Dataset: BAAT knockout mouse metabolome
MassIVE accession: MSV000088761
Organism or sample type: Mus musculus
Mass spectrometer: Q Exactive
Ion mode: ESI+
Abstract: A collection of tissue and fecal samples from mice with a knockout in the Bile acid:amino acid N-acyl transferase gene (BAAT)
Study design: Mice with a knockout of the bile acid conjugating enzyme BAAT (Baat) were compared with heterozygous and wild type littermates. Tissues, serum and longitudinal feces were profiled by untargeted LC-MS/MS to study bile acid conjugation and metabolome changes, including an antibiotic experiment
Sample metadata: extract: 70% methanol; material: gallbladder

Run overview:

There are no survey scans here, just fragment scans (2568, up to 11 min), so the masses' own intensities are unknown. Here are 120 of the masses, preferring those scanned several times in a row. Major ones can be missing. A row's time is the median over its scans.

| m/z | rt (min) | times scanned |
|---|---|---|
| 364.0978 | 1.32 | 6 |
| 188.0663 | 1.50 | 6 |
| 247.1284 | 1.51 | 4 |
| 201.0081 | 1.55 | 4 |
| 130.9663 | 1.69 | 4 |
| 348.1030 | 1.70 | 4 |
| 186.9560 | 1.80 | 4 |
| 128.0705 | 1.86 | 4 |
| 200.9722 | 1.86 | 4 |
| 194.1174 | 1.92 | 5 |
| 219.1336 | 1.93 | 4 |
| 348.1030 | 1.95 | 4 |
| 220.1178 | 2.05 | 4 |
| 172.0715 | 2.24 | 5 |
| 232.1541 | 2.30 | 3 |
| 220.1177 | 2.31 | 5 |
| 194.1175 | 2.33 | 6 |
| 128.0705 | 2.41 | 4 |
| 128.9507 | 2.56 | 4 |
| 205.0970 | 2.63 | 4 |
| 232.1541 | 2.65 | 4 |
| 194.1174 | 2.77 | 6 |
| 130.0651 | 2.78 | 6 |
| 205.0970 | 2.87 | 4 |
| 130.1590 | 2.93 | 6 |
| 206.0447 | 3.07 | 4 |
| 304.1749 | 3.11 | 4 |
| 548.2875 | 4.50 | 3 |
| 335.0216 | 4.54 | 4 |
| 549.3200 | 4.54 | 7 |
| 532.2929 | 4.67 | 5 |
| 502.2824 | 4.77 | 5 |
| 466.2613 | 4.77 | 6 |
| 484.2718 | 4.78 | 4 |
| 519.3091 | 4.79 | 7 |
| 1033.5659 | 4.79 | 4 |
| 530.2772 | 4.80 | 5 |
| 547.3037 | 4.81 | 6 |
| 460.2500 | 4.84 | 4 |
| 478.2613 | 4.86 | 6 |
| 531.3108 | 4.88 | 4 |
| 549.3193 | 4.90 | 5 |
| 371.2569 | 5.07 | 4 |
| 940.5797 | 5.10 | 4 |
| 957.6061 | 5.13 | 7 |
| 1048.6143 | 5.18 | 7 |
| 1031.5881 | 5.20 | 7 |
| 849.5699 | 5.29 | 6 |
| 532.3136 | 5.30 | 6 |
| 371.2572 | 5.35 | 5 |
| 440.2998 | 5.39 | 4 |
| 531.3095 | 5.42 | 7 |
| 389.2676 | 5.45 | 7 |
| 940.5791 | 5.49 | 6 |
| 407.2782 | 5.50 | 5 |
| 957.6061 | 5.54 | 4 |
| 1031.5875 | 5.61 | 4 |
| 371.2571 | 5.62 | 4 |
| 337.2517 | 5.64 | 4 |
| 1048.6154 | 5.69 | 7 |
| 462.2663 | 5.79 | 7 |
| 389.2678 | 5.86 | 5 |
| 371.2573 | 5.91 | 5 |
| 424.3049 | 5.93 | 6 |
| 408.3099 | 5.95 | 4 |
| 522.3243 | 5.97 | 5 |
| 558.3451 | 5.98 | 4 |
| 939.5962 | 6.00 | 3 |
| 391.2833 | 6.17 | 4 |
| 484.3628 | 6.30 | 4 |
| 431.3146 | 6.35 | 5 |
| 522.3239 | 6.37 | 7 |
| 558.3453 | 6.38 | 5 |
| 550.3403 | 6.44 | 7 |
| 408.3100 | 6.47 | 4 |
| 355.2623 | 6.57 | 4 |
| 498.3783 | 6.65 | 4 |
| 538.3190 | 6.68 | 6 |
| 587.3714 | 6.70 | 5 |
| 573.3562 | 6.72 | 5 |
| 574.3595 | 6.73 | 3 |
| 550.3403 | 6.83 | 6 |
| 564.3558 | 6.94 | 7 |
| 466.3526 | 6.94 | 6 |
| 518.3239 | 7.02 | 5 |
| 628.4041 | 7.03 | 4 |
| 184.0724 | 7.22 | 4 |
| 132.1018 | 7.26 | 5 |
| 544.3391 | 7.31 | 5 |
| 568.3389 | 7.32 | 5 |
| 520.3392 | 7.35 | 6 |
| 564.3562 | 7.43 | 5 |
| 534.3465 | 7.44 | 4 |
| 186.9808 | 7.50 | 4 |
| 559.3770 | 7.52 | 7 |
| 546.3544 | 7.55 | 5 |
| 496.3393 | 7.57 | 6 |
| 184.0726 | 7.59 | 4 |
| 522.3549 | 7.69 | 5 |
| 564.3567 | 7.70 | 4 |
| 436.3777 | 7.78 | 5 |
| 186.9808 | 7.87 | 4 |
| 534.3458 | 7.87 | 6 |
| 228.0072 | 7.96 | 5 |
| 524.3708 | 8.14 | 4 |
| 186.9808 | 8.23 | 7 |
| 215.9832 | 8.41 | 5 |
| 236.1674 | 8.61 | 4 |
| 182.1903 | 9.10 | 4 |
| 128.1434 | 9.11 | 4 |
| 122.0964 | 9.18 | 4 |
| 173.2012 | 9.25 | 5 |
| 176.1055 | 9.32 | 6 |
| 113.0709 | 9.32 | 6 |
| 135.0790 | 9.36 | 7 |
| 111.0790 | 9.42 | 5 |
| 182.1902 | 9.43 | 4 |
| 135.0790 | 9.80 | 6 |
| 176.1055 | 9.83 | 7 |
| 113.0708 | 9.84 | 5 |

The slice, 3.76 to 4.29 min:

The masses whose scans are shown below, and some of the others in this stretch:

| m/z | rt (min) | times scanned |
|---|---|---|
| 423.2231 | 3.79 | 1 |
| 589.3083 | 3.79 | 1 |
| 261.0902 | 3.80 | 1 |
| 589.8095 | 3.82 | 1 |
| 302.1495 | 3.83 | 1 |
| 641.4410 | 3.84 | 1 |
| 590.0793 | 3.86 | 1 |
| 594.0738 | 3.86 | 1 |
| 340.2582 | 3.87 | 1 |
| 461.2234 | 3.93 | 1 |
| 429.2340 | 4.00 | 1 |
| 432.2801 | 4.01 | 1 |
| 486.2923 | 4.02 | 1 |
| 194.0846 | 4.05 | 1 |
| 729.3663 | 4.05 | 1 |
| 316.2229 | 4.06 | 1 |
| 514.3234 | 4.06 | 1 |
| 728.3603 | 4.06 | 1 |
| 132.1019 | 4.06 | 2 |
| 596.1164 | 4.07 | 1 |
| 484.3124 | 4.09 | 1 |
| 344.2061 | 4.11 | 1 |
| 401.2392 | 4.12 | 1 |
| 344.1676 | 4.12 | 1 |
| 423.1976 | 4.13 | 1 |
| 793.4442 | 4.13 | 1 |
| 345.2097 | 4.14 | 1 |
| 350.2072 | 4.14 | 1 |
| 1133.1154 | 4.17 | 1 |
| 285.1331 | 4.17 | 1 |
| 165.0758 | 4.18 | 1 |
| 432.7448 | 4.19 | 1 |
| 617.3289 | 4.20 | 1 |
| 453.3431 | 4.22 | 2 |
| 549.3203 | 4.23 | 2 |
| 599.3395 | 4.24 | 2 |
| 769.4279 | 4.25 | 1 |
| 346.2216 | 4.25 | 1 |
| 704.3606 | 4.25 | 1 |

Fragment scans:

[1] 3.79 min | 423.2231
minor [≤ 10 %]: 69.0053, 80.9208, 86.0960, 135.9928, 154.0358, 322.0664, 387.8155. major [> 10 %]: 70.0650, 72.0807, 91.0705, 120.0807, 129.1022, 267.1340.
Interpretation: Ion C20H31N4O6+, likely [M+H]+ of C20H30N4O6; structure open. (p = 0.95).
Chance of each structure for C20H30N4O6 [M+H]+:
- CC(C)C(NC(=O)CN)C(=O)NC(Cc1ccccc1)C(=O)NC(C(=O)O)C(C)O (in silico) (17%)
- something else (83%)
Peaks:
- m/z 70.0650 C4H8N+
- m/z 72.0807 C4H10N+
- m/z 86.0960 C5H12N+
- m/z 120.0807 C8H10N+
- m/z 129.1022 C6H13N2O+
- m/z 267.1340 C13H19N2O4+

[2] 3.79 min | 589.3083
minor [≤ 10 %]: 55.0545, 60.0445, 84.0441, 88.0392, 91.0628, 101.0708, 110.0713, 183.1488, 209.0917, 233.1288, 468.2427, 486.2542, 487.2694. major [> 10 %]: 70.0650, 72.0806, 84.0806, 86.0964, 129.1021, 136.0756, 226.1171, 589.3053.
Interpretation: Fragments with one fitting formula: 136.0756 C8H10NO+, 129.1021 C6H13N2O+, 110.0713 C5H8N3+, 88.0392 C3H6NO2+, 86.0964 C5H12N+, 84.0806 C5H10N+, 84.0441 C4H6NO+, 72.0806 C4H10N+, 70.0650 C4H8N+, 60.0445 C2H6NO+. Possible markers: 84.0806 (lysine or pipecolate immonium), 70.0650 (proline immonium).

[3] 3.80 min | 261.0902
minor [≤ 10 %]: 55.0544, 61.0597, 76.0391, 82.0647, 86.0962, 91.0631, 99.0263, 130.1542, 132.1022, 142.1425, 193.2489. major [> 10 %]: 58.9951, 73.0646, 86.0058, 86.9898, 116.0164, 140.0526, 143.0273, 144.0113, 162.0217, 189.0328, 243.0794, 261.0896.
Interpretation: Ion C10H17N2O4S+, likely [M+H]+ of C10H16N2O4S; structure open. (p = 0.78). Class: Carboxylic acids and derivatives.
Peaks:
- m/z 55.0544 C4H7+
- m/z 58.9951 C2H3S+
- m/z 73.0646 C4H9O+
- m/z 76.0391 C2H6NO2+
- m/z 82.0647 C5H8N+
- m/z 86.0058 C3H4NS+
- m/z 86.0962 C5H12N+
- m/z 86.9898 C3H3OS+
- m/z 99.0263 C5H7S+
- m/z 116.0164 C4H6NOS+
- m/z 132.1022 C6H14NO2+
- m/z 140.0526 C7H10NS+
- m/z 143.0273 C5H7N2OS+
- m/z 144.0113 C5H6NO2S+
- m/z 162.0217 C5H8NO3S+ loss of C5H9NO
- m/z 189.0328 C6H9N2O3S+ loss of C4H8O
- m/z 243.0794 C10H15N2O3S+ loss of H2O
- m/z 261.0896 precursor

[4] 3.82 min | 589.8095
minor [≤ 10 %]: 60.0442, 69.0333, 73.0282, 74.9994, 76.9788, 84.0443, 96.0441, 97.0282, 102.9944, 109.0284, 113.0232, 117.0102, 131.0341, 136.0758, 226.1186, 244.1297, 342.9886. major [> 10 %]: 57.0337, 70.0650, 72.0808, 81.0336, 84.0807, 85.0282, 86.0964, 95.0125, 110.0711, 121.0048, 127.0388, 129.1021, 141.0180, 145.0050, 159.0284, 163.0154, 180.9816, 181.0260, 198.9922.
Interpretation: Fragments with one fitting formula: 136.0758 C8H10NO+, 129.1021 C6H13N2O+, 127.0388 C6H7O3+, 113.0232 C5H5O3+, 110.0711 C5H8N3+, 109.0284 C6H5O2+, 97.0282 C5H5O2+, 96.0441 C5H6NO+, 95.0125 C5H3O2+, 86.0964 C5H12N+, 85.0282 C4H5O2+, 84.0807 C5H10N+, 84.0443 C4H6NO+, 81.0336 C5H5O+, 73.0282 C3H5O2+, 72.0808 C4H10N+, 70.0650 C4H8N+, 69.0333 C4H5O+, 60.0442 C2H6NO+, 57.0337 C3H5O+. Possible markers: 86.0964 (leucine or isoleucine immonium), 84.0807 (lysine or pipecolate immonium), 70.0650 (proline immonium).

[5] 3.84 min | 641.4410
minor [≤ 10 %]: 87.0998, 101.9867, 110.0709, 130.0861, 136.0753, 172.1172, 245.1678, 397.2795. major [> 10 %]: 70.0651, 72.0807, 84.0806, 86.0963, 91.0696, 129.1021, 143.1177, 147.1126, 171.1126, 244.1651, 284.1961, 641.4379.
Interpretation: Ion C31H58N7O7+, likely [M+H]+ of C31H57N7O7; structure open. What was isolated is the M+1 isotope of that ion. (p = 0.72)

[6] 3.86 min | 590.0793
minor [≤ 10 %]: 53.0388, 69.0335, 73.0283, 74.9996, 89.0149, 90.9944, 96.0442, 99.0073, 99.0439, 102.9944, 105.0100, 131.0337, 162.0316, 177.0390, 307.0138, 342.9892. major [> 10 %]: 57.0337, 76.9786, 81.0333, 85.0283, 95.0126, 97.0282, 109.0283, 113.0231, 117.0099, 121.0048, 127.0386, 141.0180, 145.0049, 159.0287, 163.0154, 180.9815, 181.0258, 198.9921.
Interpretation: Ion C18H31Cl3NO14+, likely [M+NH4]+ of C18H27Cl3O14; structure open. (p = 0.95).
Chance of each structure for C18H27Cl3O14 [M+NH4]+:
- O=C(O)C1OC(OCC2OC(OC3(CCl)OC(CCl)C(O)C3O)C(O)C(O)C2Cl)C(O)C(O)C1O (24%)
- O=C(O)C1OC(OC2C(OC3(CCl)OC(CCl)C(O)C3O)OC(CO)C(Cl)C2O)C(O)C(O)C1O (in silico) (3%)
- something else (73%)
Peaks:
- m/z 53.0388 C4H5+
- m/z 57.0337 C3H5O+
- m/z 69.0335 C4H5O+
- m/z 73.0283 C3H5O2+
- m/z 74.9996 C3H4Cl+
- m/z 76.9786 C2H2ClO+
- m/z 81.0333 C5H5O+
- m/z 85.0283 C4H5O2+
- m/z 89.0149 C4H6Cl+
- m/z 90.9944 C3H4ClO+
- m/z 95.0126 C5H3O2+
- m/z 97.0282 C5H5O2+
- m/z 99.0073 C4H3O3+
- m/z 99.0439 C5H7O2+
- m/z 102.9944 C4H4ClO+
- m/z 105.0100 C4H6ClO+
- m/z 109.0283 C6H5O2+
- m/z 113.0231 C5H5O3+
- m/z 117.0099 C5H6ClO+
- m/z 121.0048 C4H6ClO2+
- m/z 127.0386 C6H7O3+
- m/z 131.0337 C5H7O4+
- m/z 141.0180 C6H5O4+
- m/z 145.0049 C6H6ClO2+
- m/z 159.0287 C6H7O5+
- m/z 162.0316 C6H9ClNO2+
- m/z 163.0154 C6H8ClO3+
- m/z 177.0390 C6H9O6+
- m/z 180.9815 C6H7Cl2O2+
- m/z 181.0258 C6H10ClO4+
- m/z 198.9921 C6H9Cl2O3+
- m/z 342.9892 C6H12ClO14+

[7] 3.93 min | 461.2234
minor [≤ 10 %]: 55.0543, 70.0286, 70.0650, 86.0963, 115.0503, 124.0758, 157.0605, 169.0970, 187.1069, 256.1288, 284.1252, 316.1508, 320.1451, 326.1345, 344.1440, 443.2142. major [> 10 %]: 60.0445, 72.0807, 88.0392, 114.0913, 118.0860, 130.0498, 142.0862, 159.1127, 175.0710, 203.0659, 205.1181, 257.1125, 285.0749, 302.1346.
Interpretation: Formula candidates: C19H33N4O9+, score 0.57. Top candidate: [M+H]+ of C19H32N4O9. Under C19H33N4O9+: fragments: 443.2142 C19H31N4O8+, 344.1440 C14H22N3O7+, 326.1345 C14H20N3O6+, 320.1451 C12H22N3O7+, 316.1508 C13H22N3O6+, 302.1346 C12H20N3O6+, 285.0749 C16H13O5+, 257.1125 C11H17N2O5+, 256.1288 C11H18N3O4+, 205.1181 C8H17N2O4+, 203.0659 C7H11N2O5+, 187.1069 C8H15N2O3+, 175.0710 C6H11N2O4+, 169.0970 C8H13N2O2+, 159.1127 C7H15N2O2+, 157.0605 C6H9N2O3+, 142.0862 C7H12NO2+, 130.0498 C5H8NO3+, 124.0758 C7H10NO+, 118.0860 C5H12NO2+, 115.0503 C4H7N2O2+, 114.0913 C6H12NO+, 88.0392 C3H6NO2+, 86.0963 C5H12N+, 72.0807 C4H10N+, 70.0650 C4H8N+, 70.0286 C3H4NO+, 60.0445 C2H6NO+, 55.0543 C4H7+.

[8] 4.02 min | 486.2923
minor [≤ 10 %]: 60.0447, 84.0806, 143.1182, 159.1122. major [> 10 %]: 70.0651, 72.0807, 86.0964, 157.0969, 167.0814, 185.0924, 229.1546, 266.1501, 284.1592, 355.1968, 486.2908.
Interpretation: Tentative composition C22H40N5O7+. (p = 0.66).
Peaks:
- m/z 60.0447 C2H6NO+
- m/z 70.0651 C4H8N+
- m/z 72.0807 C4H10N+
- m/z 84.0806 C5H10N+
- m/z 86.0964 C5H12N+
- m/z 143.1182 C7H15N2O+
- m/z 157.0969 C7H13N2O2+
- m/z 159.1122 C7H15N2O2+
- m/z 167.0814 C8H11N2O2+
- m/z 185.0924 C8H13N2O3+
- m/z 229.1546 C11H21N2O3+
- m/z 266.1501 C13H20N3O3+
- m/z 284.1592 C13H22N3O4+
- m/z 355.1968 C16H27N4O5+
- m/z 486.2908 precursor

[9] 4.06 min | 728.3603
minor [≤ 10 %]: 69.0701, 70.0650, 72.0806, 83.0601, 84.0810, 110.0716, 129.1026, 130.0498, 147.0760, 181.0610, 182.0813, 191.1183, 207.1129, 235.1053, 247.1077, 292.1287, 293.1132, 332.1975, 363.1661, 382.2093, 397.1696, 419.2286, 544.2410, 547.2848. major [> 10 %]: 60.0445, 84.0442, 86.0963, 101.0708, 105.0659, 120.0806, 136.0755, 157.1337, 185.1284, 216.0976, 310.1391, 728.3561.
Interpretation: Ion C35H50N7O10+, likely [M+H]+ of C35H49N7O10; structure open. (p = 0.98).
Chance of each structure for C35H49N7O10 [M+H]+:
- CCC(C)C(N)C(=O)NC(C)C(=O)NC(Cc1ccccc1)C(=O)NC(CO)C(=O)NC(CCC(N)=O)C(=O)NC(Cc1ccc(O)cc1)C(=O)O (in silico) (19%)
- something else (81%)
Peaks:
- m/z 60.0445 C2H6NO+
- m/z 69.0701 C5H9+
- m/z 70.0650 C4H8N+
- m/z 72.0806 C4H10N+
- m/z 83.0601 C4H7N2+
- m/z 84.0442 C4H6NO+
- m/z 84.0810 C5H10N+
- m/z 86.0963 C5H12N+
- m/z 101.0708 C4H9N2O+
- m/z 105.0659 C3H9N2O2+
- m/z 110.0716 C5H8N3+
- m/z 120.0806 C8H10N+
- m/z 129.1026 C6H13N2O+
- m/z 130.0498 C5H8NO3+
- m/z 136.0755 C8H10NO+
- m/z 147.0760 C5H11N2O3+
- m/z 157.1337 C8H17N2O+
- m/z 181.0610 C8H9N2O3+
- m/z 182.0813 C9H12NO3+
- m/z 185.1284 C9H17N2O2+
- m/z 191.1183 C11H15N2O+
- m/z 207.1129 C11H15N2O2+
- m/z 216.0976 C8H14N3O4+
- m/z 247.1077 C13H15N2O3+
- m/z 292.1287 C14H18N3O4+
- m/z 310.1391 C14H20N3O5+
- m/z 332.1975 C18H26N3O3+
- m/z 728.3561 precursor

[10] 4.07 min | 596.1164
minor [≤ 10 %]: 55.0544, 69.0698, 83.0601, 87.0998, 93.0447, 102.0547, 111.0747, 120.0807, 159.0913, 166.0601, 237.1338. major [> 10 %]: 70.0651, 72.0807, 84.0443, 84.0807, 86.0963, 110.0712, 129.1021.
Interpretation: Fragments with one fitting formula: 129.1021 C6H13N2O+, 120.0807 C8H10N+, 110.0712 C5H8N3+, 102.0547 C4H8NO2+, 93.0447 C5H5N2+, 86.0963 C5H12N+, 84.0807 C5H10N+, 84.0443 C4H6NO+, 83.0601 C4H7N2+, 72.0807 C4H10N+, 70.0651 C4H8N+, 55.0544 C4H7+. Possible markers: 110.0712 (histidine immonium), 86.0963 (leucine or isoleucine immonium), 84.0807 (lysine or pipecolate immonium).

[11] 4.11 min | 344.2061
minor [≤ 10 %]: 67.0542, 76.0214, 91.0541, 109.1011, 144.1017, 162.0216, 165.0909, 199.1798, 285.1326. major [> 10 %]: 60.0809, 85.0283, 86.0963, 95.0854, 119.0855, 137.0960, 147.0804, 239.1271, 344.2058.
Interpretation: acylcarnitine; CAR 10:2;O2; C17H29NO6; [M+H]+.
Peaks:
- m/z 60.0809 C3H10N+
- m/z 67.0542 C5H7+
- m/z 85.0283 C4H5O2+
- m/z 86.0963 C5H12N+
- m/z 91.0541 C7H7+
- m/z 95.0854 C7H11+
- m/z 109.1011 C8H13+
- m/z 119.0855 C9H11+
- m/z 137.0960 C9H13O+
- m/z 144.1017 C7H14NO2+
- m/z 147.0804 C10H11O+
- m/z 165.0909 C10H13O2+
- m/z 239.1271 C13H19O4+
- m/z 285.1326 C14H21O6+ loss of C3H9N
- m/z 344.2058 precursor

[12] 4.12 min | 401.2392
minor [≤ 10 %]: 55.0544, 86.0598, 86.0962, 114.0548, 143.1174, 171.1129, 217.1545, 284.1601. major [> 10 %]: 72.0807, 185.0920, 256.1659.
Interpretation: Tentative composition C18H33N4O6+. (p = 0.76).
Peaks:
- m/z 55.0544 C4H7+
- m/z 72.0807 C4H10N+
- m/z 86.0598 C4H8NO+
- m/z 86.0962 C5H12N+
- m/z 114.0548 C5H8NO2+
- m/z 143.1174 C7H15N2O+
- m/z 171.1129 C8H15N2O2+
- m/z 185.0920 C8H13N2O3+
- m/z 217.1545 C10H21N2O3+
- m/z 256.1659 C12H22N3O3+
- m/z 284.1601 C13H22N3O4+

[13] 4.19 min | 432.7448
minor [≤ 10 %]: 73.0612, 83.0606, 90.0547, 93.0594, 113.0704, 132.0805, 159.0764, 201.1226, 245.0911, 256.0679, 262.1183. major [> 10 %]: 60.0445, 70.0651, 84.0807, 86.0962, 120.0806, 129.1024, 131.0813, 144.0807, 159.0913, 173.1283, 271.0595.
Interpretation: Fragments with one fitting formula: 173.1283 C8H17N2O2+, 159.0913 C10H11N2+, 159.0764 C6H11N2O3+, 144.0807 C10H10N+, 132.0805 C9H10N+, 131.0813 C5H11N2O2+, 129.1024 C6H13N2O+, 120.0806 C8H10N+, 113.0704 C5H9N2O+, 90.0547 C3H8NO2+, 86.0962 C5H12N+, 84.0807 C5H10N+, 83.0606 C4H7N2+, 70.0651 C4H8N+, 60.0445 C2H6NO+. Possible markers: 159.0913 (tryptophan immonium), 120.0806 (phenylalanine immonium), 86.0962 (leucine or isoleucine immonium).

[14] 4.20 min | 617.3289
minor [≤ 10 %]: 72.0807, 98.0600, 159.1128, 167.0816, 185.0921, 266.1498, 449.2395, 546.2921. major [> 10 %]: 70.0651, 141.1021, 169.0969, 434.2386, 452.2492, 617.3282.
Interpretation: Ion C30H45N6O8+, likely [M+H]+ of C30H44N6O8; structure open. (p = 0.99).
Chance of each structure for C30H44N6O8 [M+H]+:
- CC(N)C(=O)N1CCCC1C(=O)N1CCCC1C(=O)NC(CO)C(=O)NC(C(=O)NC(Cc1ccccc1)C(=O)O)C(C)C (in silico) (20%)
- something else (80%)
Peaks:
- m/z 70.0651 C4H8N+
- m/z 72.0807 C4H10N+
- m/z 98.0600 C5H8NO+
- m/z 141.1021 C7H13N2O+
- m/z 159.1128 C7H15N2O2+
- m/z 167.0816 C8H11N2O2+
- m/z 169.0969 C8H13N2O2+
- m/z 185.0921 C8H13N2O3+
- m/z 266.1498 C13H20N3O3+
- m/z 434.2386 C21H32N5O5+
- m/z 449.2395 C22H33N4O6+
- m/z 452.2492 C21H34N5O6+
- m/z 546.2921 C27H40N5O7+ loss of C3H5NO
- m/z 617.3282 precursor

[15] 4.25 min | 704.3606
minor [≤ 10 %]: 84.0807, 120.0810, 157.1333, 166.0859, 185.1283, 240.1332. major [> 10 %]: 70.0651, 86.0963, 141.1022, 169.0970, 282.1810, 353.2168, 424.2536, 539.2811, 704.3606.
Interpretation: Ion C33H50N7O10+, likely [M+H]+ of C33H49N7O10; structure open. (p = 1.00).
Chance of each structure for C33H49N7O10 [M+H]+:
- CCC(C)C(NC(=O)C(C)NC(=O)C1CCCN1)C(=O)NC(C)C(=O)NC(C)C(=O)NC(CC(=O)O)C(=O)NC(Cc1ccccc1)C(=O)O (in silico) (8%)
- CC(C)CC(NC(=O)C(C)NC(=O)C1CCCN1)C(=O)NC(C)C(=O)NC(C)C(=O)NC(CC(=O)O)C(=O)NC(Cc1ccccc1)C(=O)O (in silico) (5%)
- something else (87%)
Peaks:
- m/z 70.0651 C4H8N+
- m/z 84.0807 C5H10N+
- m/z 86.0963 C5H12N+
- m/z 120.0810 C8H10N+
- m/z 141.1022 C7H13N2O+
- m/z 157.1333 C8H17N2O+
- m/z 166.0859 C9H12NO2+
- m/z 169.0970 C8H13N2O2+
- m/z 185.1283 C9H17N2O2+
- m/z 240.1332 C11H18N3O3+
- m/z 282.1810 C14H24N3O3+
- m/z 539.2811 C24H39N6O8+
- m/z 704.3606 precursor

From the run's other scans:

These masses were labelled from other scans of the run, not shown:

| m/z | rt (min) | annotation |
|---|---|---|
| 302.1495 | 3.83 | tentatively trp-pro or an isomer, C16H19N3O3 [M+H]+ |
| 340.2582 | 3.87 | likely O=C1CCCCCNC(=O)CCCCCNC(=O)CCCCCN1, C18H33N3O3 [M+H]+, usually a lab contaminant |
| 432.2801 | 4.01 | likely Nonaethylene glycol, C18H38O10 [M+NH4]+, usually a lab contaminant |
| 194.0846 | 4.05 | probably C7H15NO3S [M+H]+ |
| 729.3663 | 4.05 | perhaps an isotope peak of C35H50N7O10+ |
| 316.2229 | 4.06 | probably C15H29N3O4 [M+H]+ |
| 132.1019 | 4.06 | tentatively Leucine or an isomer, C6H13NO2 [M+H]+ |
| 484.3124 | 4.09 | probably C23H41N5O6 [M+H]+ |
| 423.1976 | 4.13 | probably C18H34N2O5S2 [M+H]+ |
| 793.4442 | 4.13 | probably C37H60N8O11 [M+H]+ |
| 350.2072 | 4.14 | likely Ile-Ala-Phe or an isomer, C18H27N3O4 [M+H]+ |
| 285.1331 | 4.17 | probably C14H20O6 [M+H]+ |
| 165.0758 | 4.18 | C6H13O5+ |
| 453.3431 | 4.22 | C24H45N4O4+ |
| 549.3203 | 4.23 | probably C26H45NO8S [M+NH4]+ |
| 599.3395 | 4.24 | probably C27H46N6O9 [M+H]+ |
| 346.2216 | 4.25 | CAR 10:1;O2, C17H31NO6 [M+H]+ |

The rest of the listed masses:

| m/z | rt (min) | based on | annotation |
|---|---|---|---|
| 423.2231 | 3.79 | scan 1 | probably C20H30N4O6 [M+H]+ |
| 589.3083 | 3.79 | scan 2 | unlabelled |
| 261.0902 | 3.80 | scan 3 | probably C10H16N2O4S [M+H]+ |
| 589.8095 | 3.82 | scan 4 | unlabelled |
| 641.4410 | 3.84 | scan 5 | perhaps an isotope peak of C31H58N7O7+ |
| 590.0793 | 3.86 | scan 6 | probably C18H27Cl3O14 [M+NH4]+ |
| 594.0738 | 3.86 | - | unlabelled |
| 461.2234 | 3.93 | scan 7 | unlabelled |
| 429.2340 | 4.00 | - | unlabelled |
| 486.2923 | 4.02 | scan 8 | tentatively C22H40N5O7+ |
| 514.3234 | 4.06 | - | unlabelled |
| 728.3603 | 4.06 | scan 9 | probably C35H49N7O10 [M+H]+ |
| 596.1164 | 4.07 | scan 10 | unlabelled |
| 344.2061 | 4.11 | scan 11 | CAR 10:2;O2, C17H29NO6 [M+H]+ |
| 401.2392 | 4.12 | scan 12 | tentatively C18H33N4O6+ |
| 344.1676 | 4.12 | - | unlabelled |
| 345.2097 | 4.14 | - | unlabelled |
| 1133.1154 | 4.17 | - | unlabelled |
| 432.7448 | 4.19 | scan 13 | unlabelled |
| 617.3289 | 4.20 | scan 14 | probably C30H44N6O8 [M+H]+ |
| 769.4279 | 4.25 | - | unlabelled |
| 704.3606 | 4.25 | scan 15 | probably C33H49N7O10 [M+H]+ |